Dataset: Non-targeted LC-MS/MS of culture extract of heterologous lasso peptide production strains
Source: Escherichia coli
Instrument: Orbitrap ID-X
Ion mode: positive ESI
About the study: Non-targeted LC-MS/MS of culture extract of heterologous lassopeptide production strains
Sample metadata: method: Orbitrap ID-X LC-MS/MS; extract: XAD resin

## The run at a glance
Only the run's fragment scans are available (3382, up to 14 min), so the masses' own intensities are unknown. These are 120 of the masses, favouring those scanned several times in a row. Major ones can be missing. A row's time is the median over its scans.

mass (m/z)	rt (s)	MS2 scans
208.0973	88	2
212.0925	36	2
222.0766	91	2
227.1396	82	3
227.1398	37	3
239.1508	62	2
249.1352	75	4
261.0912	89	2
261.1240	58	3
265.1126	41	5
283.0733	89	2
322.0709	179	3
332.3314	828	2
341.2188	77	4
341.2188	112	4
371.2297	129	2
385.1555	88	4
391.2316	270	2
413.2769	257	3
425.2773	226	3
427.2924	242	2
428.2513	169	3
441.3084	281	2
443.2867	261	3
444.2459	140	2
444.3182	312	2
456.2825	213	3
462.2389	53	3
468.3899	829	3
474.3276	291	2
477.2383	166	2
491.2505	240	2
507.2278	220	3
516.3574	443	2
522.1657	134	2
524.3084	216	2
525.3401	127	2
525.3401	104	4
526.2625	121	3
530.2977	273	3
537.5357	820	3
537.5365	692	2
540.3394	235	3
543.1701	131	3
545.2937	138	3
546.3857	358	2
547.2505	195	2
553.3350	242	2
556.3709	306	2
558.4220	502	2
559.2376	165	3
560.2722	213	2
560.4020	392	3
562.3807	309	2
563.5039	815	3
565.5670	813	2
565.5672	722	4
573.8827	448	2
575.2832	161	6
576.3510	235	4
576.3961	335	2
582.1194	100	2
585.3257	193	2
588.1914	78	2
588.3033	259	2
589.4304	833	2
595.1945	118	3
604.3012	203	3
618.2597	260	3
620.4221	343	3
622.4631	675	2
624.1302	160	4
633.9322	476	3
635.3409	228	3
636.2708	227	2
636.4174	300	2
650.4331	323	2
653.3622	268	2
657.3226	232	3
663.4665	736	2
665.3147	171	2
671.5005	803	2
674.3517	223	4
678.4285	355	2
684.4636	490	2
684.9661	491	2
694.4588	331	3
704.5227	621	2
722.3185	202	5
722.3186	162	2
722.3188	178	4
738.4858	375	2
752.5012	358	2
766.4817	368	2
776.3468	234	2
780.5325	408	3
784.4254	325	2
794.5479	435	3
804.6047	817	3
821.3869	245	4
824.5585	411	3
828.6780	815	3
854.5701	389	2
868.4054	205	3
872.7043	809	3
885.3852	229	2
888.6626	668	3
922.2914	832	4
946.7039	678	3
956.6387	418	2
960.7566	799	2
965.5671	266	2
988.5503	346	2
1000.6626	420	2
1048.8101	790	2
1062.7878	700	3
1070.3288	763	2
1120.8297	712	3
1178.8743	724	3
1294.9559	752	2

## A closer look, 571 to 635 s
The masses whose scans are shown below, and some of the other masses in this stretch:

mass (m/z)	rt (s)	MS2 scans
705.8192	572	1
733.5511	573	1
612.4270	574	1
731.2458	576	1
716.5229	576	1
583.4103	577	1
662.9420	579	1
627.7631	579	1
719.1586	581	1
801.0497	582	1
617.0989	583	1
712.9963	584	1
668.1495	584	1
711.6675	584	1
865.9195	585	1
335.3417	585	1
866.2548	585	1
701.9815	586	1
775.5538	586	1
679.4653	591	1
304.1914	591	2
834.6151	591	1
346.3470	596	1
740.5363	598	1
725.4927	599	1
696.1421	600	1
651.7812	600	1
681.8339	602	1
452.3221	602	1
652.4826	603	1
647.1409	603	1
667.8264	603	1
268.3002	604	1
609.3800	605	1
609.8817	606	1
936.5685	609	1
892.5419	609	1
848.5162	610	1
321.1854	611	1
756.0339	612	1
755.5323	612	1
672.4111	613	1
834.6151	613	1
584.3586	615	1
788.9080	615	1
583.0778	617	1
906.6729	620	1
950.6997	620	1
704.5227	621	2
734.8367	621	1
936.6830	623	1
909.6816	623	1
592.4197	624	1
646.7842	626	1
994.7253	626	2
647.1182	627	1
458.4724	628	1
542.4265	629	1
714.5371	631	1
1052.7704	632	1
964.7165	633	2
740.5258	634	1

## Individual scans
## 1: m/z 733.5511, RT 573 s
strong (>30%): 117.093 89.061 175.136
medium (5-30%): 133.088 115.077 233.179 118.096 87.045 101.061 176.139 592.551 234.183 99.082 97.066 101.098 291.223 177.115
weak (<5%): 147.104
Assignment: Composition C36H78NO13+; not identified further. The selected precursor is its M+1 isotope peak.

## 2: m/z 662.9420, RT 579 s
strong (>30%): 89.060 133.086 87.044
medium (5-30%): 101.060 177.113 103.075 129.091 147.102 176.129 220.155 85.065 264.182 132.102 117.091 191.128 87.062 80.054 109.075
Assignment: Small ions: 147.102 C7H15O3+, 132.102 C6H14NO2+, 129.091 C7H13O2+, 117.091 C6H13O2+, 103.075 C5H11O2+, 101.060 C5H9O2+, 89.060 C4H9O2+, 87.044 C4H7O2+, 85.065 C5H9O+. Commonly read as 89.060 (polyethylene glycol unit), though other structures fit.

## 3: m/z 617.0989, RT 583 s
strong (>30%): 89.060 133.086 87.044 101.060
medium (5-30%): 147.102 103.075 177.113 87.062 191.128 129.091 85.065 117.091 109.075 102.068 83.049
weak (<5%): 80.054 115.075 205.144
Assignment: Level 4: C24H24O19 | [M+H]+.
Peaks:
  83.049: C5H7O+
  85.065: C5H9O+
  87.044: C4H7O2+
  89.060: C4H9O2+
  101.060: C5H9O2+
  103.075: C5H11O2+
  115.075: C6H11O2+
  117.091: C6H13O2+
  129.091: C7H13O2+
  147.102: C7H15O3+
  177.113: C8H17O4+

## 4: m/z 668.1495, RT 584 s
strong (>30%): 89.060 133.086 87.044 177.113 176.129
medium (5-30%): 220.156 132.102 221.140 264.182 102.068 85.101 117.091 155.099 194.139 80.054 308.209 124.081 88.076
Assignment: Small ions: 132.102 C6H14NO2+, 117.091 C6H13O2+, 89.060 C4H9O2+, 88.076 C4H10NO+, 87.044 C4H7O2+, 85.101 C6H13+. Commonly read as 89.060 (polyethylene glycol unit), though other structures fit.

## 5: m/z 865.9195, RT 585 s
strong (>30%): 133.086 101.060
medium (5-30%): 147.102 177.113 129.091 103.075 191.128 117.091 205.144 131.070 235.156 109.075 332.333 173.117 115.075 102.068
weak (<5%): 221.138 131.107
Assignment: Small ions: 173.117 C9H17O3+, 147.102 C7H15O3+, 131.070 C6H11O3+, 129.091 C7H13O2+, 117.091 C6H13O2+, 115.075 C6H11O2+, 109.075 C6H9N2+, 103.075 C5H11O2+, 101.060 C5H9O2+.

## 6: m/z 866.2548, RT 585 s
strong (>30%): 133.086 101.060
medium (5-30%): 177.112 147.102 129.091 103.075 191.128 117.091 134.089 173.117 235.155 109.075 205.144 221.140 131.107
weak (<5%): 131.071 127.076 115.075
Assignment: Small ions: 173.117 C9H17O3+, 147.102 C7H15O3+, 131.107 C7H15O2+, 129.091 C7H13O2+, 117.091 C6H13O2+, 109.075 C6H9N2+, 103.075 C5H11O2+, 101.060 C5H9O2+.

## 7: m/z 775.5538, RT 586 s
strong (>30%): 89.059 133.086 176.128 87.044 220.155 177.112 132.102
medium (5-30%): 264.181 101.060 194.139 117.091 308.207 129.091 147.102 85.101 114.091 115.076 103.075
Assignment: Small ions: 147.102 C7H15O3+, 132.102 C6H14NO2+, 117.091 C6H13O2+, 115.076 C6H11O2+, 114.091 C6H12NO+, 103.075 C5H11O2+, 101.060 C5H9O2+, 89.059 C4H9O2+, 87.044 C4H7O2+, 85.101 C6H13+. Commonly read as 89.059 (polyethylene glycol unit), though other structures fit.

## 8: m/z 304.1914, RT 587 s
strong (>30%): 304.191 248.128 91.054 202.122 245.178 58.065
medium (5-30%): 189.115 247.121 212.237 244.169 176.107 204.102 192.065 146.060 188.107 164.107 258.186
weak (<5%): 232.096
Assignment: Composition C18H26NO3+; not identified further.
Peaks:
  58.065: C3H8N+
  91.054: C7H7+
  146.060: C9H8NO+ (loss of C9H18O2)
  164.107: C10H14NO+ (loss of C8H12O2)
  176.107: C11H14NO+ (loss of C7H12O2)
  188.107: C12H14NO+ (loss of C6H12O2)
  189.115: C12H15NO+•
  192.065: C10H10NO3+ (loss of C8H16)
  202.122: C13H16NO+ (loss of C5H10O2)
  204.102: C12H14NO2+ (loss of C6H12O)
  232.096: C13H14NO3+ (loss of C5H12)
  244.169: C16H22NO+ (loss of C2H4O2)
  245.178: C16H23NO+•
  247.121: C14H17NO3+•
  248.128: C14H18NO3+ (loss of C4H8)
  258.186: C17H24NO+ (loss of CH2O2)
  304.191: C18H26NO3+ (precursor)

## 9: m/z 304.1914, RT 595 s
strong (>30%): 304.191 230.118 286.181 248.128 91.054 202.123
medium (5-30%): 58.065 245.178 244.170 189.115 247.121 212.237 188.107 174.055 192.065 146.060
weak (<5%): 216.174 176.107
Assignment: Composition C18H26NO3+; not identified further.
Peaks:
  58.065: C3H8N+
  91.054: C7H7+
  146.060: C9H8NO+ (loss of C9H18O2)
  174.055: C10H8NO2+ (loss of C8H18O)
  188.107: C12H14NO+ (loss of C6H12O2)
  189.115: C12H15NO+•
  192.065: C10H10NO3+ (loss of C8H16)
  202.123: C13H16NO+ (loss of C5H10O2)
  216.174: C15H22N+ (loss of C3H4O3)
  230.118: C14H16NO2+ (loss of C4H10O)
  244.170: C16H22NO+ (loss of C2H4O2)
  245.178: C16H23NO+•
  247.121: C14H17NO3+•
  248.128: C14H18NO3+ (loss of C4H8)
  286.181: C18H24NO2+ (loss of H2O)
  304.191: C18H26NO3+ (precursor)

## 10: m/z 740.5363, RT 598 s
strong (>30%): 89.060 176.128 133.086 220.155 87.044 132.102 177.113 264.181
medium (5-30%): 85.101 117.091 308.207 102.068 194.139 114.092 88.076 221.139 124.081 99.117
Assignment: Small ions: 132.102 C6H14NO2+, 117.091 C6H13O2+, 114.092 C6H12NO+, 99.117 C7H15+, 89.060 C4H9O2+, 88.076 C4H10NO+, 87.044 C4H7O2+, 85.101 C6H13+. Commonly read as 89.060 (polyethylene glycol unit), though other structures fit.

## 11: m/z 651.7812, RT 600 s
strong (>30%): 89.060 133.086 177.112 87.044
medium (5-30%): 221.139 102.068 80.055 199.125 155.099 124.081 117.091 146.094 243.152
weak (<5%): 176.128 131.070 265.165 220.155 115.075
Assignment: Small ions: 117.091 C6H13O2+, 89.060 C4H9O2+, 87.044 C4H7O2+. Commonly read as 89.060 (polyethylene glycol unit), though other structures fit.

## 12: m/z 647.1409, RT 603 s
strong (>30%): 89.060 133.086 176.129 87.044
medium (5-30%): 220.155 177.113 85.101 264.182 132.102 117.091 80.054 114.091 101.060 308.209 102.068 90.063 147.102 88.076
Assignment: Small ions: 147.102 C7H15O3+, 132.102 C6H14NO2+, 117.091 C6H13O2+, 114.091 C6H12NO+, 101.060 C5H9O2+, 89.060 C4H9O2+, 88.076 C4H10NO+, 87.044 C4H7O2+, 85.101 C6H13+. Commonly read as 89.060 (polyethylene glycol unit), though other structures fit.

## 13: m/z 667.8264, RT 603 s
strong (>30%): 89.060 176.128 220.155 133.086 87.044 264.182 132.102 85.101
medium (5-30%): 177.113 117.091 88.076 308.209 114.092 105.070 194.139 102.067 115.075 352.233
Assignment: Small ions: 132.102 C6H14NO2+, 117.091 C6H13O2+, 115.075 C6H11O2+, 114.092 C6H12NO+, 105.070 C8H9+, 89.060 C4H9O2+, 88.076 C4H10NO+, 87.044 C4H7O2+, 85.101 C6H13+. Commonly read as 89.060 (polyethylene glycol unit), though other structures fit.

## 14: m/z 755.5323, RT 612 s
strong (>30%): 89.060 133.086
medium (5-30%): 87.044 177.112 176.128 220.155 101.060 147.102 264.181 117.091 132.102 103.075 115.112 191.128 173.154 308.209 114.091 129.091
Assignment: Small ions: 173.154 C10H21O2+, 147.102 C7H15O3+, 132.102 C6H14NO2+, 129.091 C7H13O2+, 117.091 C6H13O2+, 115.112 C7H15O+, 114.091 C6H12NO+, 103.075 C5H11O2+, 101.060 C5H9O2+, 89.060 C4H9O2+, 87.044 C4H7O2+. Commonly read as 89.060 (polyethylene glycol unit), though other structures fit.

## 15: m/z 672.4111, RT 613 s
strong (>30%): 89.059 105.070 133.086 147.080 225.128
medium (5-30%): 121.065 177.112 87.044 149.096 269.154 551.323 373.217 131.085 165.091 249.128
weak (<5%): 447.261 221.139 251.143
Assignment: Tentative composition C38H58NO9+. This scan alone may not settle the call.
Possible structures for C38H54O9 [M+NH4]+ (probability):
  CC(OCCOCCOCCOCCOCCOCCOCCOCCOc1ccc(C(C)c2ccccc2)cc1)c1ccccc1 (in silico): 0.10
  something else: 0.90
Peaks:
  87.044: C4H7O2+
  105.070: C8H9+
  121.065: C8H9O+
  131.085: C10H11+
  147.080: C10H11O+
  149.096: C10H13O+
  165.091: C10H13O2+
  225.128: C16H17O+
  249.128: C18H17O+
  251.143: C18H19O+
  269.154: C18H21O2+
  447.261: C22H39O9+
  551.323: C30H47O9+ (loss of C8H11N)

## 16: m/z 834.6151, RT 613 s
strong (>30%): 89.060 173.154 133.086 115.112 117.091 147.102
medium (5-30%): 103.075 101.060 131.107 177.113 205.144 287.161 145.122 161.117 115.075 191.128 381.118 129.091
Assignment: Small ions: 173.154 C10H21O2+, 161.117 C8H17O3+, 147.102 C7H15O3+, 145.122 C8H17O2+, 131.107 C7H15O2+, 129.091 C7H13O2+, 117.091 C6H13O2+, 115.112 C7H15O+, 115.075 C6H11O2+, 103.075 C5H11O2+, 101.060 C5H9O2+, 89.060 C4H9O2+. Commonly read as 89.060 (polyethylene glycol unit), though other structures fit.

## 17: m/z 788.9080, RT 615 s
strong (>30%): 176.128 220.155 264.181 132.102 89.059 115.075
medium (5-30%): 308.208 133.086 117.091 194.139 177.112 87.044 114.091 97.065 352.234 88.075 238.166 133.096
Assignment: Small ions: 132.102 C6H14NO2+, 117.091 C6H13O2+, 115.075 C6H11O2+, 114.091 C6H12NO+, 89.059 C4H9O2+, 88.075 C4H10NO+, 87.044 C4H7O2+. Commonly read as 89.059 (polyethylene glycol unit), though other structures fit.

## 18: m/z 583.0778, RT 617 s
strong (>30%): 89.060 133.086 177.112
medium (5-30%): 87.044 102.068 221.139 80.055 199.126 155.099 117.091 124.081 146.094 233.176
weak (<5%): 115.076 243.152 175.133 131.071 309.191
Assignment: Small ions: 117.091 C6H13O2+, 89.060 C4H9O2+, 87.044 C4H7O2+. Commonly read as 89.060 (polyethylene glycol unit), though other structures fit.

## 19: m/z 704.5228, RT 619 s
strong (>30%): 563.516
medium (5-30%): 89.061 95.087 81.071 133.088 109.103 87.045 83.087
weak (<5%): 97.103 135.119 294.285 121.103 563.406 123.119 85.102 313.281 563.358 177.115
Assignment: Composition C38H75NO8P+; not identified further. Likely class: Glycerophospholipids.
Peaks:
  563.516: C33H72O4P+ (loss of C5H3NO4)

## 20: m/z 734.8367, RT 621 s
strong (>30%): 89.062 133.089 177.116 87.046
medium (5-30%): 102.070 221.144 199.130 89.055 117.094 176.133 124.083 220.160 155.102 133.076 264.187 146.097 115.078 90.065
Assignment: Small ions: 146.097 C10H12N+.

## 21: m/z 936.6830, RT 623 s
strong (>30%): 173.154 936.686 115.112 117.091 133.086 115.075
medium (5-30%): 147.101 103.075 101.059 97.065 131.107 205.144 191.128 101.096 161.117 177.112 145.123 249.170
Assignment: Small ions: 173.154 C10H21O2+, 161.117 C8H17O3+, 147.101 C7H15O3+, 145.123 C8H17O2+, 131.107 C7H15O2+, 117.091 C6H13O2+, 115.112 C7H15O+, 115.075 C6H11O2+, 101.096 C6H13O+, 97.065 C6H9O+.

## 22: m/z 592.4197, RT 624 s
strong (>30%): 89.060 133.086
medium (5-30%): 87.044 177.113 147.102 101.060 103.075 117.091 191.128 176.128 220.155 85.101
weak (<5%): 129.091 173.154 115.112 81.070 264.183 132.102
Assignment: Small ions: 147.102 C7H15O3+, 117.091 C6H13O2+, 103.075 C5H11O2+, 101.060 C5H9O2+, 89.060 C4H9O2+, 87.044 C4H7O2+, 85.101 C6H13+. Commonly read as 89.060 (polyethylene glycol unit), though other structures fit. Candidate ion formulas, none certain: C34H58NO7+ 0.26.

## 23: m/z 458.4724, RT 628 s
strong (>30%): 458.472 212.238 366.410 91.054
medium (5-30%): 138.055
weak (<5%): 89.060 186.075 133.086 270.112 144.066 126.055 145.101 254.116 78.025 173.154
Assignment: Likely benzyl-didodecyl-methylazanium, CCCCCCCCCCCC[N+](C)(CCCCCCCCCCCC)Cc1ccccc1 or a close isomer (C32H60N, [M]+). Likely class: Benzene and substituted derivatives.
Peaks:
  91.054: C7H7+
  212.238: C14H30N+
  366.410: C25H52N+ (loss of C7H8)
  458.472: C32H60N+ (precursor)

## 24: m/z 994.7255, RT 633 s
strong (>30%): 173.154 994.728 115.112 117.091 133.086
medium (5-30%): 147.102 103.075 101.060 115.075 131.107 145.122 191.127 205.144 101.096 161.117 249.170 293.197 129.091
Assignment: Small ions: 173.154 C10H21O2+, 147.102 C7H15O3+, 145.122 C8H17O2+, 131.107 C7H15O2+, 117.091 C6H13O2+, 115.112 C7H15O+, 115.075 C6H11O2+, 103.075 C5H11O2+, 101.096 C6H13O+, 101.060 C5H9O2+.

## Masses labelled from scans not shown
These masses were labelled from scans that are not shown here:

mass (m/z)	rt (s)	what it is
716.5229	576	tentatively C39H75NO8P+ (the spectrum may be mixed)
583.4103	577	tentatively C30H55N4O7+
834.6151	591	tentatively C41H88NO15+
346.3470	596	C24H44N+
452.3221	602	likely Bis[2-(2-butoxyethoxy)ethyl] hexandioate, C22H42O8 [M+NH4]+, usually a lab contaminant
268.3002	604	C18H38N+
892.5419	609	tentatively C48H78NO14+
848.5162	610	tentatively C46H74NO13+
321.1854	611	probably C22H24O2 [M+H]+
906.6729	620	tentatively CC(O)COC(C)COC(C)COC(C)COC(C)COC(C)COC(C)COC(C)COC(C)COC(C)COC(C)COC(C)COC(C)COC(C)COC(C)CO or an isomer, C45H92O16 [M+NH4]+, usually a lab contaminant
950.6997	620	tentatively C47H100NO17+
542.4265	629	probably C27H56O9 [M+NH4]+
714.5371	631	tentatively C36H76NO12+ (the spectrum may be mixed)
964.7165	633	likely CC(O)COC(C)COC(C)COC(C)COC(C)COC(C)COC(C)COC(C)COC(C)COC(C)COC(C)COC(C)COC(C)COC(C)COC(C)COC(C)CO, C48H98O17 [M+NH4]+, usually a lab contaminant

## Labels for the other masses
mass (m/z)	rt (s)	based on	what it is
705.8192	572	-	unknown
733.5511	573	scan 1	perhaps an isotope peak of C36H78NO13+
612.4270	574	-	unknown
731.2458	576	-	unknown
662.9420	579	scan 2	unknown
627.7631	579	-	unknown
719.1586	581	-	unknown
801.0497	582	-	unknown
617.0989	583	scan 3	probably C24H24O19 [M+H]+
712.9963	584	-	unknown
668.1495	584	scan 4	unknown
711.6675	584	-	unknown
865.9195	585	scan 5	unknown
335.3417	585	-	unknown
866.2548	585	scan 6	unknown
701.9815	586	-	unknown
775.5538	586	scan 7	unknown
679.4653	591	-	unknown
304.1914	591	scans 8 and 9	C18H26NO3+
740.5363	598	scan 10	unknown
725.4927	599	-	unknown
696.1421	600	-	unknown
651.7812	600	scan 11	unknown
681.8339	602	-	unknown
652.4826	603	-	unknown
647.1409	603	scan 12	unknown
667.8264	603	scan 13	unknown
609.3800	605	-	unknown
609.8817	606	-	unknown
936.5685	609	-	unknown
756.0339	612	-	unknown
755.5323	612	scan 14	unknown
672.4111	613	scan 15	tentatively C38H58NO9+, in a PEG-type series, so probably a contaminant
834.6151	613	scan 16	unknown
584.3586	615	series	likely an ethoxylated polymer, one of a series with steps of C2H4O
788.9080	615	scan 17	unknown
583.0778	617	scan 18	unknown
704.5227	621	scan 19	C38H75NO8P+
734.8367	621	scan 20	unknown
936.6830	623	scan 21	unknown
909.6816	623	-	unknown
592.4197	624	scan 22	unknown
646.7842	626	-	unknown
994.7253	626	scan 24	unknown
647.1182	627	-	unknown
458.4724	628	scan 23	likely benzyl-didodecyl-methylazanium or an isomer, C32H60N [M]+, usually a lab contaminant
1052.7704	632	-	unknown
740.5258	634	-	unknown